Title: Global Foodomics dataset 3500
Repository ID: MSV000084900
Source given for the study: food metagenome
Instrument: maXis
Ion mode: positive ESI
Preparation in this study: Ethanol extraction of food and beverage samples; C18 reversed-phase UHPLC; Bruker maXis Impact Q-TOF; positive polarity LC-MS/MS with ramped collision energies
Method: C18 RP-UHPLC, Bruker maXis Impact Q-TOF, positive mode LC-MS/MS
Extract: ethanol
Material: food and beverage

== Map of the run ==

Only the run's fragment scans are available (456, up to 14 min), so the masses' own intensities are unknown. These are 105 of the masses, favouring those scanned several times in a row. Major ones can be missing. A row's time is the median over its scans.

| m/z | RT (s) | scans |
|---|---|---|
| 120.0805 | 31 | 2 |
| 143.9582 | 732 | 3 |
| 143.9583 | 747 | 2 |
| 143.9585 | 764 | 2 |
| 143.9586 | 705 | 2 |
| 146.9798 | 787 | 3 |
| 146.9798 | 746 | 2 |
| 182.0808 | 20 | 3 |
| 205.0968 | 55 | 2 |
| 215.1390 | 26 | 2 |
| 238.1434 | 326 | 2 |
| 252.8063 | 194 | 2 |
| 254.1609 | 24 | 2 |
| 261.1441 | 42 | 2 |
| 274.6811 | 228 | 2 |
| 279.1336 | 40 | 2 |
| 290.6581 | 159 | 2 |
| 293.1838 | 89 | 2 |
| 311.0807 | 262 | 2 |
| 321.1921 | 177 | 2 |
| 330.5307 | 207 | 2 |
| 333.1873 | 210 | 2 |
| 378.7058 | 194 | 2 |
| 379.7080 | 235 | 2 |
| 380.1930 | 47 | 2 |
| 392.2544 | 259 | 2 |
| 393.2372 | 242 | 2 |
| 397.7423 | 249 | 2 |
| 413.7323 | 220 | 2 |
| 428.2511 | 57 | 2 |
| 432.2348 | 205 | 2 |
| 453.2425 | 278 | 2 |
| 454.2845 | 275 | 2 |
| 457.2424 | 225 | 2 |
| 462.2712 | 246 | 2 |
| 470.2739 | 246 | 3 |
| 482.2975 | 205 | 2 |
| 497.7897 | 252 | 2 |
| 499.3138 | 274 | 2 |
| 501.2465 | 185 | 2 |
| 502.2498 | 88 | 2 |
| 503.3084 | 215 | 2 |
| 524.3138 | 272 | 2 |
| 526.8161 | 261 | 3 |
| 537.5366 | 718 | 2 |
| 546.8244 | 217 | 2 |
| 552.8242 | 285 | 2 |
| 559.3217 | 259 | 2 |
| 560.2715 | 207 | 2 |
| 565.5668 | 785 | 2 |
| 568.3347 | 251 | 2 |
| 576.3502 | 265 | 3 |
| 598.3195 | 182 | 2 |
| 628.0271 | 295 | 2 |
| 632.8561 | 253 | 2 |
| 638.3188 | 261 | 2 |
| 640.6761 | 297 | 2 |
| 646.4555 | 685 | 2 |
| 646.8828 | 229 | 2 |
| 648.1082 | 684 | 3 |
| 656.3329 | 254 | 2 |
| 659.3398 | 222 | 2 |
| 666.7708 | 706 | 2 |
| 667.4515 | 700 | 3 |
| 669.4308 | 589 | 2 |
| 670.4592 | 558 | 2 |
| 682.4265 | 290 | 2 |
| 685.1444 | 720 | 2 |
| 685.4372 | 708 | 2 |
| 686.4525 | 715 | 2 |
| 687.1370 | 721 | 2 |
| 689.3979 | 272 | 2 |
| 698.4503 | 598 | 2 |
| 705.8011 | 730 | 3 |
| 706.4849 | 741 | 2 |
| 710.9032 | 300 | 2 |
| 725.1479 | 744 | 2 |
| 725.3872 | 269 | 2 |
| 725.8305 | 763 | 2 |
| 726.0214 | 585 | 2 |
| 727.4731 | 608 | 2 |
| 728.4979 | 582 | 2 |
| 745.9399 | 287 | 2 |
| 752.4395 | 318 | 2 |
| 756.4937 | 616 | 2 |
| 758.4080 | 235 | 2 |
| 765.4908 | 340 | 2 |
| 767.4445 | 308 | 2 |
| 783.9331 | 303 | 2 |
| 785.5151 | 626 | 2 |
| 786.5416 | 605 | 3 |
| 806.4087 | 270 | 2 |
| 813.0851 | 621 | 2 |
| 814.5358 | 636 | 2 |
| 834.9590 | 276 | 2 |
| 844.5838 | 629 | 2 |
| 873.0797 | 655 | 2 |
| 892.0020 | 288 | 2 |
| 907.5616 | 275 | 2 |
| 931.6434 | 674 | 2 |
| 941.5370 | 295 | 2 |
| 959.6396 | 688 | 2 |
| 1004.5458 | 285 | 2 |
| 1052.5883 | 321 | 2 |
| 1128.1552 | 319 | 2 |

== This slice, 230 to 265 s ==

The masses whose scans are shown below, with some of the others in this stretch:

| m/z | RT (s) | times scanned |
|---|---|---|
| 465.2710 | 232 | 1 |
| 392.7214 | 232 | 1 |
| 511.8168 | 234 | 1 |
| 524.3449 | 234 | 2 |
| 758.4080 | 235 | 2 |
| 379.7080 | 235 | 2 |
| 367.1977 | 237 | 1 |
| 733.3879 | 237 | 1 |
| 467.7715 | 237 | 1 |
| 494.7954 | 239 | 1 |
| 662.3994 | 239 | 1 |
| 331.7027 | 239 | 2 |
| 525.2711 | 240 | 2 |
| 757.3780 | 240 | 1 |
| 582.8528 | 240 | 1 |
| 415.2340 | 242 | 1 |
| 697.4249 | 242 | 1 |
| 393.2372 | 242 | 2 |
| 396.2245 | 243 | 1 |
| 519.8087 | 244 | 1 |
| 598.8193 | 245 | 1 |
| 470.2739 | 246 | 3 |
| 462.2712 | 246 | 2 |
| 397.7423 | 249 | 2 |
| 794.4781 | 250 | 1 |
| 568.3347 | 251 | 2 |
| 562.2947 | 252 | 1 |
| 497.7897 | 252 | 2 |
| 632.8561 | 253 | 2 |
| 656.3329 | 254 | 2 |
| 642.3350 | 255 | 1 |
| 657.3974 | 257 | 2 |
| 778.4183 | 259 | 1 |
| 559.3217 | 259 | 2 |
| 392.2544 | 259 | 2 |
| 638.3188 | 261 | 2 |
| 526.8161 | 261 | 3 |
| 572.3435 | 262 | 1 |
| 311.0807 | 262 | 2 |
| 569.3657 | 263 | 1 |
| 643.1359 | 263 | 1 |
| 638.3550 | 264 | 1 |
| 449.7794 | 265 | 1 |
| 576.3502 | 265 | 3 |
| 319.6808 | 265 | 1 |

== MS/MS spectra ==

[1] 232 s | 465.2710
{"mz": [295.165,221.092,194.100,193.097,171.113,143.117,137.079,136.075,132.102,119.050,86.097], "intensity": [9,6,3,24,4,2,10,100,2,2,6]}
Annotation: Likely formula C23H36N4O6 ([M+H]+, ion C23H37N4O6+). Estimated probability 0.87. Likely class: Polypeptides. This scan alone may not settle the call.
Assigned peaks:
  295.165 C15H23N2O4+ loss of C8H14N2O2
  221.092 C11H13N2O3+
  193.097 C10H13N2O2+
  136.075 C8H10NO+
  86.097 C5H12N+

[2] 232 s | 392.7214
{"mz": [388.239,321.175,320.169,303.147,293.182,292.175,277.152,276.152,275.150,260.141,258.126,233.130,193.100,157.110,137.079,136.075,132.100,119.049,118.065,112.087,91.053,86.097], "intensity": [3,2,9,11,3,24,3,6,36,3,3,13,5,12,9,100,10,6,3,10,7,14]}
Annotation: By mass alone: 136.075 C8H10NO+, 91.053 C7H7+, 86.097 C5H12N+. Possible markers: 136.075 (tyrosine immonium). Formula: undetermined. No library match.

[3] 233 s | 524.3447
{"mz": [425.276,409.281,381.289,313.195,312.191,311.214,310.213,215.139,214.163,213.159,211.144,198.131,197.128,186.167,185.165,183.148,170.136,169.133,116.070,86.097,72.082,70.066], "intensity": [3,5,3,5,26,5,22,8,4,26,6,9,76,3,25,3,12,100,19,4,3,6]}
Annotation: Tentatively CC(C)CC(NC(=O)C(N)C(C)C)C(=O)N1CCCC1C(=O)NC(C(=O)N1CCCC1C(=O)O)C(C)C or a related isomer (C26H45N5O6, [M+H]+). Estimated probability 0.59. Likely class: Polypeptides.
Assigned peaks:
  312.191 C15H26N3O4+
  215.139 C10H19N2O3+
  213.159 C11H21N2O2+
  211.144 C11H19N2O2+
  197.128 C10H17N2O2+
  185.165 C10H21N2O+
  169.133 C9H17N2O+
  116.070 C5H10NO2+
  70.066 C4H8N+

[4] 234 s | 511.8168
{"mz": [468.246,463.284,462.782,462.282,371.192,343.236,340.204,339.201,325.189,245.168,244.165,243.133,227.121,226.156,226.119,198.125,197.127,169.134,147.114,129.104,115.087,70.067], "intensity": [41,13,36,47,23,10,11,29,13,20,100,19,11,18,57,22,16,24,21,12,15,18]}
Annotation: By mass alone: 169.134 C9H17N2O+. Formula: undetermined. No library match.

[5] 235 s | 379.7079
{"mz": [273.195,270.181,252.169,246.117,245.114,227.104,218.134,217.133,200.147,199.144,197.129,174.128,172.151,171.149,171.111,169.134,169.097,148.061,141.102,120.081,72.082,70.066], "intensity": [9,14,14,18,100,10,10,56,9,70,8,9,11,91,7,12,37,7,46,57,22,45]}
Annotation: By mass alone: 174.128 C12H16N+, 169.134 C9H17N2O+, 141.102 C7H13N2O+, 120.081 C8H10N+. Possible markers: 120.081 (phenylalanine immonium). Formula: undetermined. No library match.

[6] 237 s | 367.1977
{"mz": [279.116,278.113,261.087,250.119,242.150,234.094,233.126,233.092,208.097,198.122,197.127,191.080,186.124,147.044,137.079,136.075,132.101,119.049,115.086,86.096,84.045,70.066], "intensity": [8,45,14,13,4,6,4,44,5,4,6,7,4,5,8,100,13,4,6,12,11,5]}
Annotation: By mass alone: 115.086 C5H11N2O+, 86.096 C5H12N+, 84.045 C4H6NO+, 70.066 C4H8N+. Formula candidates: C17H27N4O5+ 0.14. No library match.

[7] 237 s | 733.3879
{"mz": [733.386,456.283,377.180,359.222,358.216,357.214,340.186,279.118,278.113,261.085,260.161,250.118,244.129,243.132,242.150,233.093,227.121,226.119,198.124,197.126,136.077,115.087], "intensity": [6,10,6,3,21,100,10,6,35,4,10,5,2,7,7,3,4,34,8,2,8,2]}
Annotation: Tentatively CCC(C)C(NC(=O)C1CCCN1C(=O)C(Cc1ccc(O)cc1)NC(=O)C(CC(N)=O)NC(=O)C(N)CCC(N)=O)C(=O)NC(C(=O)O)C(C)C or a related isomer (C34H52N8O10, [M+H]+). Estimated probability 0.50. Likely class: Carboxylic acids and derivatives.
Assigned peaks:
  733.386 C34H53N8O10+ (precursor)
  456.283 C26H38N3O4+
  250.118 C12H16N3O3+
  243.132 C11H19N2O4+
  242.150 C11H20N3O3+

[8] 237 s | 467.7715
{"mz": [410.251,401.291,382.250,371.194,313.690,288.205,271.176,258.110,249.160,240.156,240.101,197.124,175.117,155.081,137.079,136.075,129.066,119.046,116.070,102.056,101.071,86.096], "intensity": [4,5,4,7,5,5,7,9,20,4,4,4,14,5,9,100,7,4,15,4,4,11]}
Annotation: By mass alone: 116.070 C5H10NO2+, 86.096 C5H12N+. Formula: undetermined. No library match.

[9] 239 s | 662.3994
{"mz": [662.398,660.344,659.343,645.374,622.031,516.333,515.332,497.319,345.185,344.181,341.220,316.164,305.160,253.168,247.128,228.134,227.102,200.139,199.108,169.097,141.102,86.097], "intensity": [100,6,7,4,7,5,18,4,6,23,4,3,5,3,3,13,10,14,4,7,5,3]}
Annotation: By mass alone: 141.102 C7H13N2O+, 86.097 C5H12N+. Formula candidates: C35H56N3O9+ 0.11. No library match.

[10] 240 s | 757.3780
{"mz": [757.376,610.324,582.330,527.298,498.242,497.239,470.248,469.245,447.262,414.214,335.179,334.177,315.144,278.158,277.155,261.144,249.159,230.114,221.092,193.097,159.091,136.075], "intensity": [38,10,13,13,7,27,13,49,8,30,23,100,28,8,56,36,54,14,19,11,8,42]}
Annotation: Tentatively CC(C)CC(NC(=O)C(N)Cc1ccc(O)cc1)C(=O)NCC(=O)NC(Cc1ccc(O)cc1)C(=O)NC(CC(C)C)C(=O)NC(CCC(=O)O)C(=O)O or a related isomer (C37H52N6O11, [M+H]+). Estimated probability 0.66. Likely class: Polypeptides.
Assigned peaks:
  757.376 C37H53N6O11+ (precursor)
  497.239 C26H33N4O6+
  277.155 C15H21N2O3+
  249.159 C14H21N2O2+
  221.092 C11H13N2O3+
  193.097 C10H13N2O2+
  159.091 C10H11N2+
  136.075 C8H10NO+

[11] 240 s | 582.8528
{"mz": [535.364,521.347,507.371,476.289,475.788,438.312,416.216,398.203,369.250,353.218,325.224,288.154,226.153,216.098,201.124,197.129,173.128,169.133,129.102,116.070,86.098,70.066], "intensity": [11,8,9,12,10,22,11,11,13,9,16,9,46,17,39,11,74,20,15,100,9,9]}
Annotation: By mass alone: 169.133 C9H17N2O+, 116.070 C5H10NO2+. Formula: undetermined. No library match.

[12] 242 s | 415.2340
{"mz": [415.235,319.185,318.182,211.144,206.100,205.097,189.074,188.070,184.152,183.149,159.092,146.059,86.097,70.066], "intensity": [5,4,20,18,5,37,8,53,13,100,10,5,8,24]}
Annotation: Likely formula C22H30N4O4 ([M+H]+, ion C22H31N4O4+). Estimated probability 0.97.
Assigned peaks:
  415.235 C22H31N4O4+ (precursor)
  211.144 C11H19N2O2+
  205.097 C11H13N2O2+
  188.070 C11H10NO2+
  183.149 C10H19N2O+
  159.092 C10H11N2+
  146.059 C9H8NO+
  86.097 C5H12N+
  70.066 C4H8N+
Ranked candidates for C22H30N4O4 [M+H]+:
  CC(C)CC(NC(=O)C1CCCN1)C(=O)NC(Cc1c[nH]c2ccccc12)C(=O)O 23%
  CCC(C)C(NC(=O)C1CCCN1)C(=O)NC(Cc1c[nH]c2ccccc12)C(=O)O 10%
  other 67%

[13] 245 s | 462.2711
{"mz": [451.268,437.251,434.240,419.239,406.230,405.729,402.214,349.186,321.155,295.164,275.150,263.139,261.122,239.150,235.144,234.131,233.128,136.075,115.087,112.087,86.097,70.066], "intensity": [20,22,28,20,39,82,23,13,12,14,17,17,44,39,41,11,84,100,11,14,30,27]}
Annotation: By mass alone: 115.087 C5H11N2O+, 86.097 C5H12N+, 70.066 C4H8N+. Possible markers: 86.097 (leucine or isoleucine immonium), 70.066 (proline immonium). Formula: undetermined. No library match.

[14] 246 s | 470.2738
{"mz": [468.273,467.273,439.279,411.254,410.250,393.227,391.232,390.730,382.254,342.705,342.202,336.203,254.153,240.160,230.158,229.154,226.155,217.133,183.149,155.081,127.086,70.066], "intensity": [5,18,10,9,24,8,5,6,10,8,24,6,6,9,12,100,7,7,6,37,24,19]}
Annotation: Neutral losses: C2H4O2 to 410.250. By mass alone: 127.086 C6H11N2O+, 70.066 C4H8N+. Possible markers: 70.066 (proline immonium). Formula: undetermined. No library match.

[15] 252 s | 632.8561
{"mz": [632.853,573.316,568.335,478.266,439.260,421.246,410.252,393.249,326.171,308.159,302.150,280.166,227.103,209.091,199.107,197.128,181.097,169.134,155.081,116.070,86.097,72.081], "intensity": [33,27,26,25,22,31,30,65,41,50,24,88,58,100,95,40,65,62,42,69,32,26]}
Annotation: By mass alone: 116.070 C5H10NO2+, 86.097 C5H12N+, 72.081 C4H10N+. Possible markers: 86.097 (leucine or isoleucine immonium). Formula: undetermined. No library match.

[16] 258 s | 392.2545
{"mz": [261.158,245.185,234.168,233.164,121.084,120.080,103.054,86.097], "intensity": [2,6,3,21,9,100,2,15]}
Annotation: Tentatively Phe-Leu-Ile, CCC(C)C(NC(=O)C(CC(C)C)NC(=O)C(N)Cc1ccccc1)C(=O)O or a related isomer (C21H33N3O4, [M+H]+). Estimated probability 0.53. Likely class: Polypeptides.
Assigned peaks:
  245.185 C12H25N2O3+ loss of C9H9NO
  233.164 C14H21N2O+ loss of C7H13NO3
  120.080 C8H10N+
  86.097 C5H12N+

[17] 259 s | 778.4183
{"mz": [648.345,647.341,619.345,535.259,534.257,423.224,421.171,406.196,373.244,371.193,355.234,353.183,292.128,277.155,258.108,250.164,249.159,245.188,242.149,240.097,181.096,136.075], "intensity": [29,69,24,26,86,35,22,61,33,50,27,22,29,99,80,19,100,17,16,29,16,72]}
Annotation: Likely formula C40H55N7O9 ([M+H]+, ion C40H56N7O9+). This scan alone may not settle the call. Estimated probability 0.76.
Assigned peaks:
  421.171 C19H25N4O7+
  373.244 C17H33N4O5+
  355.234 C17H31N4O4+
  277.155 C15H21N2O3+
  249.159 C14H21N2O2+
  245.188 C17H25O+
  242.149 C11H20N3O3+
  181.096 C9H13N2O2+
  136.075 C8H10NO+
Ranked candidates for C40H55N7O9 [M+H]+:
  CCC(C)C(N)C(=O)NC(C(=O)NC(Cc1ccc(O)cc1)C(=O)N1CCCC1C(=O)NC(Cc1c[nH]c2ccccc12)C(=O)NC(C(=O)O)C(C)O)C(C)C 17%
  other 83%

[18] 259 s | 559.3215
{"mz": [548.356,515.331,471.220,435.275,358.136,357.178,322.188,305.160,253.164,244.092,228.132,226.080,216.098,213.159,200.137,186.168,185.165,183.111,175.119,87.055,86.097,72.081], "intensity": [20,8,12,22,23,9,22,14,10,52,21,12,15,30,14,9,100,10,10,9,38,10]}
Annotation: By mass alone: 87.055 C3H7N2O+, 86.097 C5H12N+, 72.081 C4H10N+. Possible markers: 86.097 (leucine or isoleucine immonium). Formula: undetermined. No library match.

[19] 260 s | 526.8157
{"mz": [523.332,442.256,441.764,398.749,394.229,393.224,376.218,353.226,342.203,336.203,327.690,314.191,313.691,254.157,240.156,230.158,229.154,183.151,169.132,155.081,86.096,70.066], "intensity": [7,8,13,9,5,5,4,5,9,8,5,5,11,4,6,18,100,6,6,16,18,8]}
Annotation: By mass alone: 86.096 C5H12N+, 70.066 C4H8N+. Possible markers: 86.096 (leucine or isoleucine immonium). Formula: undetermined. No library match.

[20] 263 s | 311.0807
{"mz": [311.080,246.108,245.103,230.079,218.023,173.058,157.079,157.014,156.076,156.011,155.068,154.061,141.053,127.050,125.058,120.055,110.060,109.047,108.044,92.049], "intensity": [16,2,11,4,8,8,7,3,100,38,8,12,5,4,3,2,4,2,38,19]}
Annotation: Likely Sulfadimethoxine, COc1cc(NS(=O)(=O)c2ccc(N)cc2)nc(OC)n1 (C12H14N4O4S, [M+H]+). Estimated probability 0.79. Likely class: Benzene and substituted derivatives.
Assigned peaks:
  311.080 C12H15N4O4S+ (precursor)
  245.103 C12H13N4O2+ loss of H2O2S
  218.023 C6H8N3O4S+ from *S(=O)(=O)Nc1cc(OC)nc(OC)n1
  156.076 C6H10N3O2+ from *Nc1cc(OC)nc(OC)n1
  156.011 C6H6NO2S+ from *S(=O)(=O)c1ccc(N)cc1
  154.061 C6H8N3O2+ from *Nc1cc(OC)nc(OC)n1
  127.050 C5H7N2O2+ loss of C7H8N2O2S
  108.044 C6H6NO+
  92.049 C6H6N+ from *c1ccc(N)cc1
Ranked candidates for C12H14N4O4S [M+H]+:
  Sulfadimethoxine, COc1cc(NS(=O)(=O)c2ccc(N)cc2)nc(OC)n1 79%
  sulphamoprine, COc1cc(OC)nc(NS(=O)(=O)c2ccc(N)cc2)n1 9%
  Sulfadoxine, COc1ncnc(NS(=O)(=O)c2ccc(N)cc2)c1OC 5%
  other 7%

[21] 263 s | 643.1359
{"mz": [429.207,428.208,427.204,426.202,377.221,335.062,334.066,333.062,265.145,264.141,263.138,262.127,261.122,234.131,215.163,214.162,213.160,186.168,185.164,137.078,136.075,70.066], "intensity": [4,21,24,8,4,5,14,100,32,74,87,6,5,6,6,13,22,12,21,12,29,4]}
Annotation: Appears at about the same time as scan 20, and together they fit one molecule, C12H14N4O4S, as [M+H]+ there and [2M+Na]+ here. The ion is then C24H28N8NaO8S2+.
Assigned peaks:
  185.164 C10H21N2O+
  136.075 C8H10NO+
  70.066 C4H8N+

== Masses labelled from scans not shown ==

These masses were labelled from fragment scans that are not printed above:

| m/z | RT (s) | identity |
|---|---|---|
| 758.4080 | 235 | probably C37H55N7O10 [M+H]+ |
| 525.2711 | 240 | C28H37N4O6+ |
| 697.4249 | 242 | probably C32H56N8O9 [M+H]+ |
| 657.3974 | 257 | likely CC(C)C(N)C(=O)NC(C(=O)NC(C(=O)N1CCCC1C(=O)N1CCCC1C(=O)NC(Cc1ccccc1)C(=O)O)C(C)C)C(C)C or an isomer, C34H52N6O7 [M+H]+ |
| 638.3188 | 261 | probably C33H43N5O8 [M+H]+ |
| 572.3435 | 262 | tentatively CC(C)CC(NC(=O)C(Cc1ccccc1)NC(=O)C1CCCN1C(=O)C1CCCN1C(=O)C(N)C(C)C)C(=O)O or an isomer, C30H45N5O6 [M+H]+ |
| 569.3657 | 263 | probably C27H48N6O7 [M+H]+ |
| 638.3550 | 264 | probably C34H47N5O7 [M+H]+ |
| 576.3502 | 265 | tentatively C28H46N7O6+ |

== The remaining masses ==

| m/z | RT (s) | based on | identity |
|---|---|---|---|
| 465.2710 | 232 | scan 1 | probably C23H36N4O6 [M+H]+ |
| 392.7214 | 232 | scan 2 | unassigned |
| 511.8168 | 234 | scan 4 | unassigned |
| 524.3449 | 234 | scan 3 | tentatively CC(C)CC(NC(=O)C(N)C(C)C)C(=O)N1CCCC1C(=O)NC(C(=O)N1CCCC1C(=O)O)C(C)C or an isomer, C26H45N5O6 [M+H]+ |
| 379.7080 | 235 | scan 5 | unassigned |
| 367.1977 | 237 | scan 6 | unassigned |
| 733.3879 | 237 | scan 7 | tentatively CCC(C)C(NC(=O)C1CCCN1C(=O)C(Cc1ccc(O)cc1)NC(=O)C(CC(N)=O)NC(=O)C(N)CCC(N)=O)C(=O)NC(C(=O)O)C(C)C or an isomer, C34H52N8O10 [M+H]+ |
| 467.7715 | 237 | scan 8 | unassigned |
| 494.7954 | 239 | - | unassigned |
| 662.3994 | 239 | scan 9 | unassigned |
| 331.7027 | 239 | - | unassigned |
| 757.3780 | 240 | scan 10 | tentatively CC(C)CC(NC(=O)C(N)Cc1ccc(O)cc1)C(=O)NCC(=O)NC(Cc1ccc(O)cc1)C(=O)NC(CC(C)C)C(=O)NC(CCC(=O)O)C(=O)O or an isomer, C37H52N6O11 [M+H]+ |
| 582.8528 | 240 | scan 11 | unassigned |
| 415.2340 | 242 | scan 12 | probably C22H30N4O4 [M+H]+ |
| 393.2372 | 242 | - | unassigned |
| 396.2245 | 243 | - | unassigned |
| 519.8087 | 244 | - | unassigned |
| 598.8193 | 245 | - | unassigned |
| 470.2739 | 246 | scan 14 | unassigned |
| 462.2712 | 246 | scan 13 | unassigned |
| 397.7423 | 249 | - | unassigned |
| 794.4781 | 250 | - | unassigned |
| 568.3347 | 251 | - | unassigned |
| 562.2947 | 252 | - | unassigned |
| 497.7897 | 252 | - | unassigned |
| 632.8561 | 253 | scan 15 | unassigned |
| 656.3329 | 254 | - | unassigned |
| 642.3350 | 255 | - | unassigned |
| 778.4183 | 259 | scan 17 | probably C40H55N7O9 [M+H]+ |
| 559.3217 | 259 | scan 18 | unassigned |
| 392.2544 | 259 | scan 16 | tentatively Phe-Leu-Ile or an isomer, C21H33N3O4 [M+H]+ |
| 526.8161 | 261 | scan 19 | unassigned |
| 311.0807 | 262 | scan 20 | likely Sulfadimethoxine, C12H14N4O4S [M+H]+, often an added standard |
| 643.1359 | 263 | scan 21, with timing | probably [2M+Na]+ of the molecule that gives 311.0807 (likely Sulfadimethoxine), often an added standard |
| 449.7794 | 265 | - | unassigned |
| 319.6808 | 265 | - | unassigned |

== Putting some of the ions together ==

- At 262 s, 2 masses probably come from one molecule, likely Sulfadimethoxine (C12H14N4O4S), often an added standard: 311.0807 [M+H]+ and 643.1359 [2M+Na]+.